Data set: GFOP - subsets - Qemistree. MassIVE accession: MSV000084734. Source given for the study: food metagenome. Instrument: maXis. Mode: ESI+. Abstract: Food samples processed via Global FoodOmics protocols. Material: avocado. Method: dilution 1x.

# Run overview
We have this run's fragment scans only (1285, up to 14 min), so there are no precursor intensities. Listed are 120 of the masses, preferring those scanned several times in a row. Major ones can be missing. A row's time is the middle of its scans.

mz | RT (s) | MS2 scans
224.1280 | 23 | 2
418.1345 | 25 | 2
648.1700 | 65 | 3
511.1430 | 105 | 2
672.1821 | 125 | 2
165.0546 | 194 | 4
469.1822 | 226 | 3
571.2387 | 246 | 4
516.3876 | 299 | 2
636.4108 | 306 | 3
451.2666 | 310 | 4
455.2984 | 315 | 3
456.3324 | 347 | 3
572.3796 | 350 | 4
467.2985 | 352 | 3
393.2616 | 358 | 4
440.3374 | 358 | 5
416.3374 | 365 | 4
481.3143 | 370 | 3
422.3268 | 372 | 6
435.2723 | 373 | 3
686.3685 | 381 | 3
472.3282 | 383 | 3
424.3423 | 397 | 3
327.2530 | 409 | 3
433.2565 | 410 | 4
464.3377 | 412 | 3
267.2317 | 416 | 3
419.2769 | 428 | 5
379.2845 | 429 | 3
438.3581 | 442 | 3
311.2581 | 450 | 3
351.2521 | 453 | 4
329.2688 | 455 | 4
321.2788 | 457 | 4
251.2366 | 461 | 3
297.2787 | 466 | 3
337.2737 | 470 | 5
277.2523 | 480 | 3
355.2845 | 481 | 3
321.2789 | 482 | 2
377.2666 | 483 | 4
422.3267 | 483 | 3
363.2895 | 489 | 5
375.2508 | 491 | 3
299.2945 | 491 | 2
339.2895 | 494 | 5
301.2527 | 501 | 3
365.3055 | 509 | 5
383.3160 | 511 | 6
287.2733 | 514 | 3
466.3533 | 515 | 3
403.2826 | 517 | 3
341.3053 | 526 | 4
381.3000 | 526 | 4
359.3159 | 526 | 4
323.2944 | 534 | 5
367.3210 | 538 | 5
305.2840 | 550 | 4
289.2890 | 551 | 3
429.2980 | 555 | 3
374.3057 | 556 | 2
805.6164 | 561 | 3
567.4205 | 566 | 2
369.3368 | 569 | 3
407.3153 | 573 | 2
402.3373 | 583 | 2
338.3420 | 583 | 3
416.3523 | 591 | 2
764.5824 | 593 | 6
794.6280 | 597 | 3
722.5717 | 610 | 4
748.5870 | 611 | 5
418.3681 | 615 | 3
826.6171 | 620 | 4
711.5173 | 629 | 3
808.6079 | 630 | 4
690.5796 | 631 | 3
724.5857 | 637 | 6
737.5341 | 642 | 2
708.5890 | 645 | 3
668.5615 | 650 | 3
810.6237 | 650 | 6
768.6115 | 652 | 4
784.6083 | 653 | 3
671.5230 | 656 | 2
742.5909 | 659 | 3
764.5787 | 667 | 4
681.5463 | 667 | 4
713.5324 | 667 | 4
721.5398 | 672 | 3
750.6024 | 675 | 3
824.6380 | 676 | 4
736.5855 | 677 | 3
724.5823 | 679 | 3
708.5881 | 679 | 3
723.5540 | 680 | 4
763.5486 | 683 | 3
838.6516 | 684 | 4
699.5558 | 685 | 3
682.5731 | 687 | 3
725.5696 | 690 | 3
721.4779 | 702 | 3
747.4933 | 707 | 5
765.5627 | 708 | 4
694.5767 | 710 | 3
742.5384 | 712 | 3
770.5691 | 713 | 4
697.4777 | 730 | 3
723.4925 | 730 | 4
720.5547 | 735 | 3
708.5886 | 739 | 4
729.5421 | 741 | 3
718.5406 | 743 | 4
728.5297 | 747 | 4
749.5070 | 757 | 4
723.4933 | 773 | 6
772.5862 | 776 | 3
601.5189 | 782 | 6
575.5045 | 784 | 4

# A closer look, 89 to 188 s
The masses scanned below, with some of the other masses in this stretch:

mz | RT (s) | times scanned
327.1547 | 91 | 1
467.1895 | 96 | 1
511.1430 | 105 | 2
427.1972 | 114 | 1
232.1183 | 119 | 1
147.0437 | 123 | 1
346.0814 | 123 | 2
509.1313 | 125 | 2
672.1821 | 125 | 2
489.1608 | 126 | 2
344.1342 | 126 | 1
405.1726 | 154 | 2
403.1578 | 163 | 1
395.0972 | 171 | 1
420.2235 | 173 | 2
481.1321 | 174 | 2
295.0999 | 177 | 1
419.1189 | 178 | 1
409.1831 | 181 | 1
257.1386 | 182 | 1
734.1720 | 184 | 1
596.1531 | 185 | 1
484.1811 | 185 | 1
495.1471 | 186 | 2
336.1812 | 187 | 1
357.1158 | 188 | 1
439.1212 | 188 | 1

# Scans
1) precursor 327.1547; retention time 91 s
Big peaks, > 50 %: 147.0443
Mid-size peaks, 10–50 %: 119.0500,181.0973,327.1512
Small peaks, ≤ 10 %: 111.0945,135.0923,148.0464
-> Best ion formula, uncertain: C15H23N2O6+.
Peak assignments: m/z 119.0500 C8H7O+; m/z 135.0923 C8H11N2+ loss of C7H12O6; m/z 147.0443 C9H7O2+ loss of C6H16N2O4; m/z 181.0973 C9H13N2O2+ loss of C6H10O4

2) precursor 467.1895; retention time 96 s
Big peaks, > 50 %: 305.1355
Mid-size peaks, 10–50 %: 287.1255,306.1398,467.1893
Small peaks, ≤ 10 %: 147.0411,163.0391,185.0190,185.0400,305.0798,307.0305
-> Ion C21H32NaO10+, likely [M+Na]+ of C21H32O10; structure open.
Peak assignments: m/z 163.0391 C9H7O3+; m/z 287.1255 C15H20NaO4+ loss of C6H12O6; m/z 305.1355 C15H22NaO5+ loss of C6H10O5; m/z 467.1893 C21H32NaO10+ (precursor)

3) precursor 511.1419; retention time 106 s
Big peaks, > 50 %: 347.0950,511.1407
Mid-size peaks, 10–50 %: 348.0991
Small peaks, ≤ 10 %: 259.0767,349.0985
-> Ion C21H28NaO13+, likely [M+Na]+ of C21H28O13; structure open.
Peak assignments: m/z 259.0767 C18H11O2+; m/z 347.0950 C12H20NaO10+ loss of C9H8O3; m/z 511.1407 C21H28NaO13+ (precursor)

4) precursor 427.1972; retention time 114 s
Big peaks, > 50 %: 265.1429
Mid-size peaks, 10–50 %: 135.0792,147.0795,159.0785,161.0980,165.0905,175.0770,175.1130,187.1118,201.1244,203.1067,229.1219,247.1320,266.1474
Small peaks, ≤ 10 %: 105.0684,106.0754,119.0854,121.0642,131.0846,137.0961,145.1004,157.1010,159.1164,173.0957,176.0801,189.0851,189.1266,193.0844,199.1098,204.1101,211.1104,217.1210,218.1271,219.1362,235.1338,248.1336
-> Best ion formula, uncertain: C21H31O9+. Another ion of the same compound would help confirm this.
Peak assignments: m/z 119.0854 C9H11+; m/z 121.0642 C8H9O+; m/z 137.0961 C9H13O+; m/z 157.1010 C12H13+; m/z 159.1164 C12H15+; m/z 165.0905 C10H13O2+; m/z 173.0957 C12H13O+; m/z 175.1130 C12H15O+; m/z 187.1118 C13H15O+; m/z 203.1067 C13H15O2+; m/z 229.1219 C15H17O2+ loss of C6H14O7; m/z 235.1338 C14H19O3+ loss of C7H12O6; m/z 265.1429 C15H21O4+ loss of C6H10O5

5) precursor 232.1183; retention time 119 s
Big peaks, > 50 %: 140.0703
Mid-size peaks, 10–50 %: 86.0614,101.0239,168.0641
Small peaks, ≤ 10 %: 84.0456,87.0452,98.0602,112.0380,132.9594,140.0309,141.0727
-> Composition C10H18NO5+; not identified further. Another ion of the same compound would help confirm this.
Peak assignments: m/z 98.0602 C5H8NO+ loss of C5H10O4; m/z 101.0239 C4H5O3+ loss of C6H13NO2; m/z 140.0703 C7H10NO2+ loss of C3H8O3

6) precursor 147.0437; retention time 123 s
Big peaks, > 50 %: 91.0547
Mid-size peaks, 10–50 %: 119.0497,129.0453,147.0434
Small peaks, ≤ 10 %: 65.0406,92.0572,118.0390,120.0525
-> Composition C9H7O2+; not identified further.
Peak assignments: m/z 91.0547 C7H7+ loss of C2O2; m/z 119.0497 C8H7O+ loss of CO; m/z 147.0434 C9H7O2+ (precursor)

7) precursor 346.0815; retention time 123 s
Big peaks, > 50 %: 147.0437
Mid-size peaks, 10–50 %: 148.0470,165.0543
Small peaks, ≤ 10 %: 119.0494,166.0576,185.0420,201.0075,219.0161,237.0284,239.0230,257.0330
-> Not annotated.

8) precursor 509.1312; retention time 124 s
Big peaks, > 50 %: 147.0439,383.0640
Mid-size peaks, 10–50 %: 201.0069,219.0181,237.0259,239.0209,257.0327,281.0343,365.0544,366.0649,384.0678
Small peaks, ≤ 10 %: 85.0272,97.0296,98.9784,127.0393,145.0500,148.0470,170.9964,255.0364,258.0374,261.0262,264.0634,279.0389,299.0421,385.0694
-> Small ions: 145.0500 C6H9O4+, 127.0393 C6H7O3+.

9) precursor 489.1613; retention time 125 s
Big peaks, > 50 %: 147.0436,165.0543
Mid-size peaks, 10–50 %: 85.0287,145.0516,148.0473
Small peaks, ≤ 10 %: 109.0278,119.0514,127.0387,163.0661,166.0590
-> Composition C21H29O13+; not identified further.
Peak assignments: m/z 85.0287 C4H5O2+; m/z 109.0278 C6H5O2+; m/z 127.0387 C6H7O3+; m/z 147.0436 C9H7O2+; m/z 165.0543 C9H9O3+

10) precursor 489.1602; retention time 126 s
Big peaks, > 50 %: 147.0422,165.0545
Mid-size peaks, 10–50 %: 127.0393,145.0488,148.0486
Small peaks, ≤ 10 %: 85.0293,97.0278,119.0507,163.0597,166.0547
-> Mass differences fit C12H20O10 to 165.0545. Small ions: 127.0393 C6H7O3+.

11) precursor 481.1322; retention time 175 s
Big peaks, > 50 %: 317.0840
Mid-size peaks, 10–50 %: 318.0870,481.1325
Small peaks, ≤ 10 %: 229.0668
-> Ion C20H26NaO12+, likely [M+Na]+ of C20H26O12; structure open.
Peak assignments: m/z 317.0840 C11H18NaO9+ loss of C9H8O3; m/z 481.1325 C20H26NaO12+ (precursor)

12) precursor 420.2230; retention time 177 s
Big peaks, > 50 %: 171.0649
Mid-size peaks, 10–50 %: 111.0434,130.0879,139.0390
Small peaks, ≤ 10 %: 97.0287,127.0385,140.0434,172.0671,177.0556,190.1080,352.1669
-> Best ion formula, uncertain: C19H34NO9+.
Peak assignments: m/z 97.0287 C5H5O2+; m/z 111.0434 C6H7O2+; m/z 139.0390 C7H7O3+; m/z 171.0649 C8H11O4+; m/z 177.0556 C10H9O3+; m/z 190.1080 C8H16NO4+

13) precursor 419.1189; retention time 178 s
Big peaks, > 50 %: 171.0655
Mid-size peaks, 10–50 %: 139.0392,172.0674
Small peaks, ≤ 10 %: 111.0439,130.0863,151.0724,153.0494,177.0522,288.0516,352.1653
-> Best ion formula, uncertain: C17H23O12+.
Peak assignments: m/z 111.0439 C6H7O2+; m/z 139.0392 C7H7O3+; m/z 171.0655 C8H11O4+

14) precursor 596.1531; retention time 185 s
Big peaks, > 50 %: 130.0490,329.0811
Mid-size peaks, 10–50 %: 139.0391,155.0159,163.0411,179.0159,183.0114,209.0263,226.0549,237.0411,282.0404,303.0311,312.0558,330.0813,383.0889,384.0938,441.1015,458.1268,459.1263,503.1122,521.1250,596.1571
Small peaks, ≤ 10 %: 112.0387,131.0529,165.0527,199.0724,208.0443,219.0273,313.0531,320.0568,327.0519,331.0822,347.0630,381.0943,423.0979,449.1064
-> Ion C25H30N3O12S+, likely [M+H]+ of C25H29N3O12S; structure open. Class: Carboxylic acids and derivatives.
Possible structures for C25H29N3O12S [M+H]+ (probability): NC(CCC(=O)NC(CSc1cc(C2Oc3cc(O)cc(O)c3CC2O)cc(O)c1O)C(=O)NCC(=O)O)C(=O)O (in silico): 8%; NC(CCC(=O)NC(CSc1c(C2Oc3cc(O)cc(O)c3CC2O)ccc(O)c1O)C(=O)NCC(=O)O)C(=O)O (in silico): 7%; none of these: 85%
Peak assignments: m/z 112.0387 C5H6NO2+; m/z 139.0391 C7H7O3+; m/z 155.0159 C7H7O2S+; m/z 179.0159 C9H7O2S+; m/z 183.0114 C8H7O3S+; m/z 199.0724 C8H11N2O4+; m/z 303.0311 C6H11N2O12+; m/z 313.0531 C17H13O4S+; m/z 329.0811 C13H17N2O6S+; m/z 330.0813 C13H16NO9+; m/z 381.0943 C16H17N2O9+; m/z 383.0889 C19H15N2O7+; m/z 441.1015 C23H21O7S+ loss of C2H9N3O5; m/z 458.1268 C23H24NO7S+ loss of C2H6N2O5; m/z 459.1263 C18H23N2O12+ loss of C7H7NS; m/z 503.1122 C23H23N2O9S+ loss of C2H7NO3; m/z 521.1250 C23H25N2O10S+ loss of C2H5NO2; m/z 596.1571 C25H30N3O12S+ (precursor)

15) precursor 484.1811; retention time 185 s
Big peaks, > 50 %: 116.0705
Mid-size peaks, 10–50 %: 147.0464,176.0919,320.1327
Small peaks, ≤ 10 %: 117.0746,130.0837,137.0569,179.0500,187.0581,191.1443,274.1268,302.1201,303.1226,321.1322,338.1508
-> Best ion formula, uncertain: C22H30NO11+.
Peak assignments: m/z 116.0705 C5H10NO2+; m/z 176.0919 C7H14NO4+; m/z 179.0500 C13H7O+

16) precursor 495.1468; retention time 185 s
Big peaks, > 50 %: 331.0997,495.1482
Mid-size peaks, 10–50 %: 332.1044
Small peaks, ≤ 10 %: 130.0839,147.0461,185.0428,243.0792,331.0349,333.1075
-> Tentatively CC1OC(OCC2OC(OC(=O)C=Cc3ccc(O)cc3)C(O)C(O)C2O)C(O)C(O)C1O or a related isomer (C21H28O12, [M+Na]+).
Possible structures for C21H28O12 [M+Na]+ (probability): CC1OC(OCC2OC(OC(=O)C=Cc3ccc(O)cc3)C(O)C(O)C2O)C(O)C(O)C1O: 31%; none of these: 69%
Peak assignments: m/z 331.0997 C12H20NaO9+ loss of C9H8O3; m/z 495.1482 C21H28NaO12+ (precursor)

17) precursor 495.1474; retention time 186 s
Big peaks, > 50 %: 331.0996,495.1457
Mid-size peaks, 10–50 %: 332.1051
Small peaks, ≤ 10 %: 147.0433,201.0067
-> Tentatively 1-O-Cinnamoyl-gentiobiose, O=C(C=Cc1ccccc1)OC1OC(COC2OC(CO)C(O)C(O)C2O)C(O)C(O)C1O or a related isomer (C21H28O12, [M+Na]+). This scan alone may not settle the call.
Peak assignments: m/z 147.0433 C9H7O2+; m/z 331.0996 C12H20NaO9+ loss of C9H8O3; m/z 495.1457 C21H28NaO12+ (precursor)

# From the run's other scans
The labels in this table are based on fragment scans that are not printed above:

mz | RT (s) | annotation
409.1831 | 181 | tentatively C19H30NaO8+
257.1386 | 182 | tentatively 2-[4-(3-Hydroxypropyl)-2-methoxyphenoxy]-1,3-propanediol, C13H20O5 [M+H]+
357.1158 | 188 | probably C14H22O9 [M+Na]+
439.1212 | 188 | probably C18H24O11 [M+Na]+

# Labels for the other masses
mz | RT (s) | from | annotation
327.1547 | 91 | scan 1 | tentatively C15H23N2O6+
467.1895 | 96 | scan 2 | probably C21H32O10 [M+Na]+
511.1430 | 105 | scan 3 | probably C21H28O13 [M+Na]+
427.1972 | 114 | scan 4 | tentatively C21H31O9+
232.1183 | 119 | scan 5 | probably C10H18NO5+
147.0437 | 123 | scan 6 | C9H7O2+
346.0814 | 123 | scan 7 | no label
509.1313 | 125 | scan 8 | no label
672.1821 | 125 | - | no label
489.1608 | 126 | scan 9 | C21H29O13+
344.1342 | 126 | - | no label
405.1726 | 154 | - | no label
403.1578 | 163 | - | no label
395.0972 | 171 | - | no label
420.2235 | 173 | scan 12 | tentatively C19H34NO9+
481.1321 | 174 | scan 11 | probably C20H26O12 [M+Na]+
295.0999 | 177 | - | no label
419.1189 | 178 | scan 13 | tentatively C17H23O12+
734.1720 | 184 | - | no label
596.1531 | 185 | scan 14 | probably C25H29N3O12S [M+H]+
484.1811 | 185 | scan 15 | tentatively C22H30NO11+
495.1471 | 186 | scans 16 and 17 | tentatively CC1OC(OCC2OC(OC(=O)C=Cc3ccc(O)cc3)C(O)C(O)C2O)C(O)C(O)C1O or an isomer, C21H28O12 [M+Na]+
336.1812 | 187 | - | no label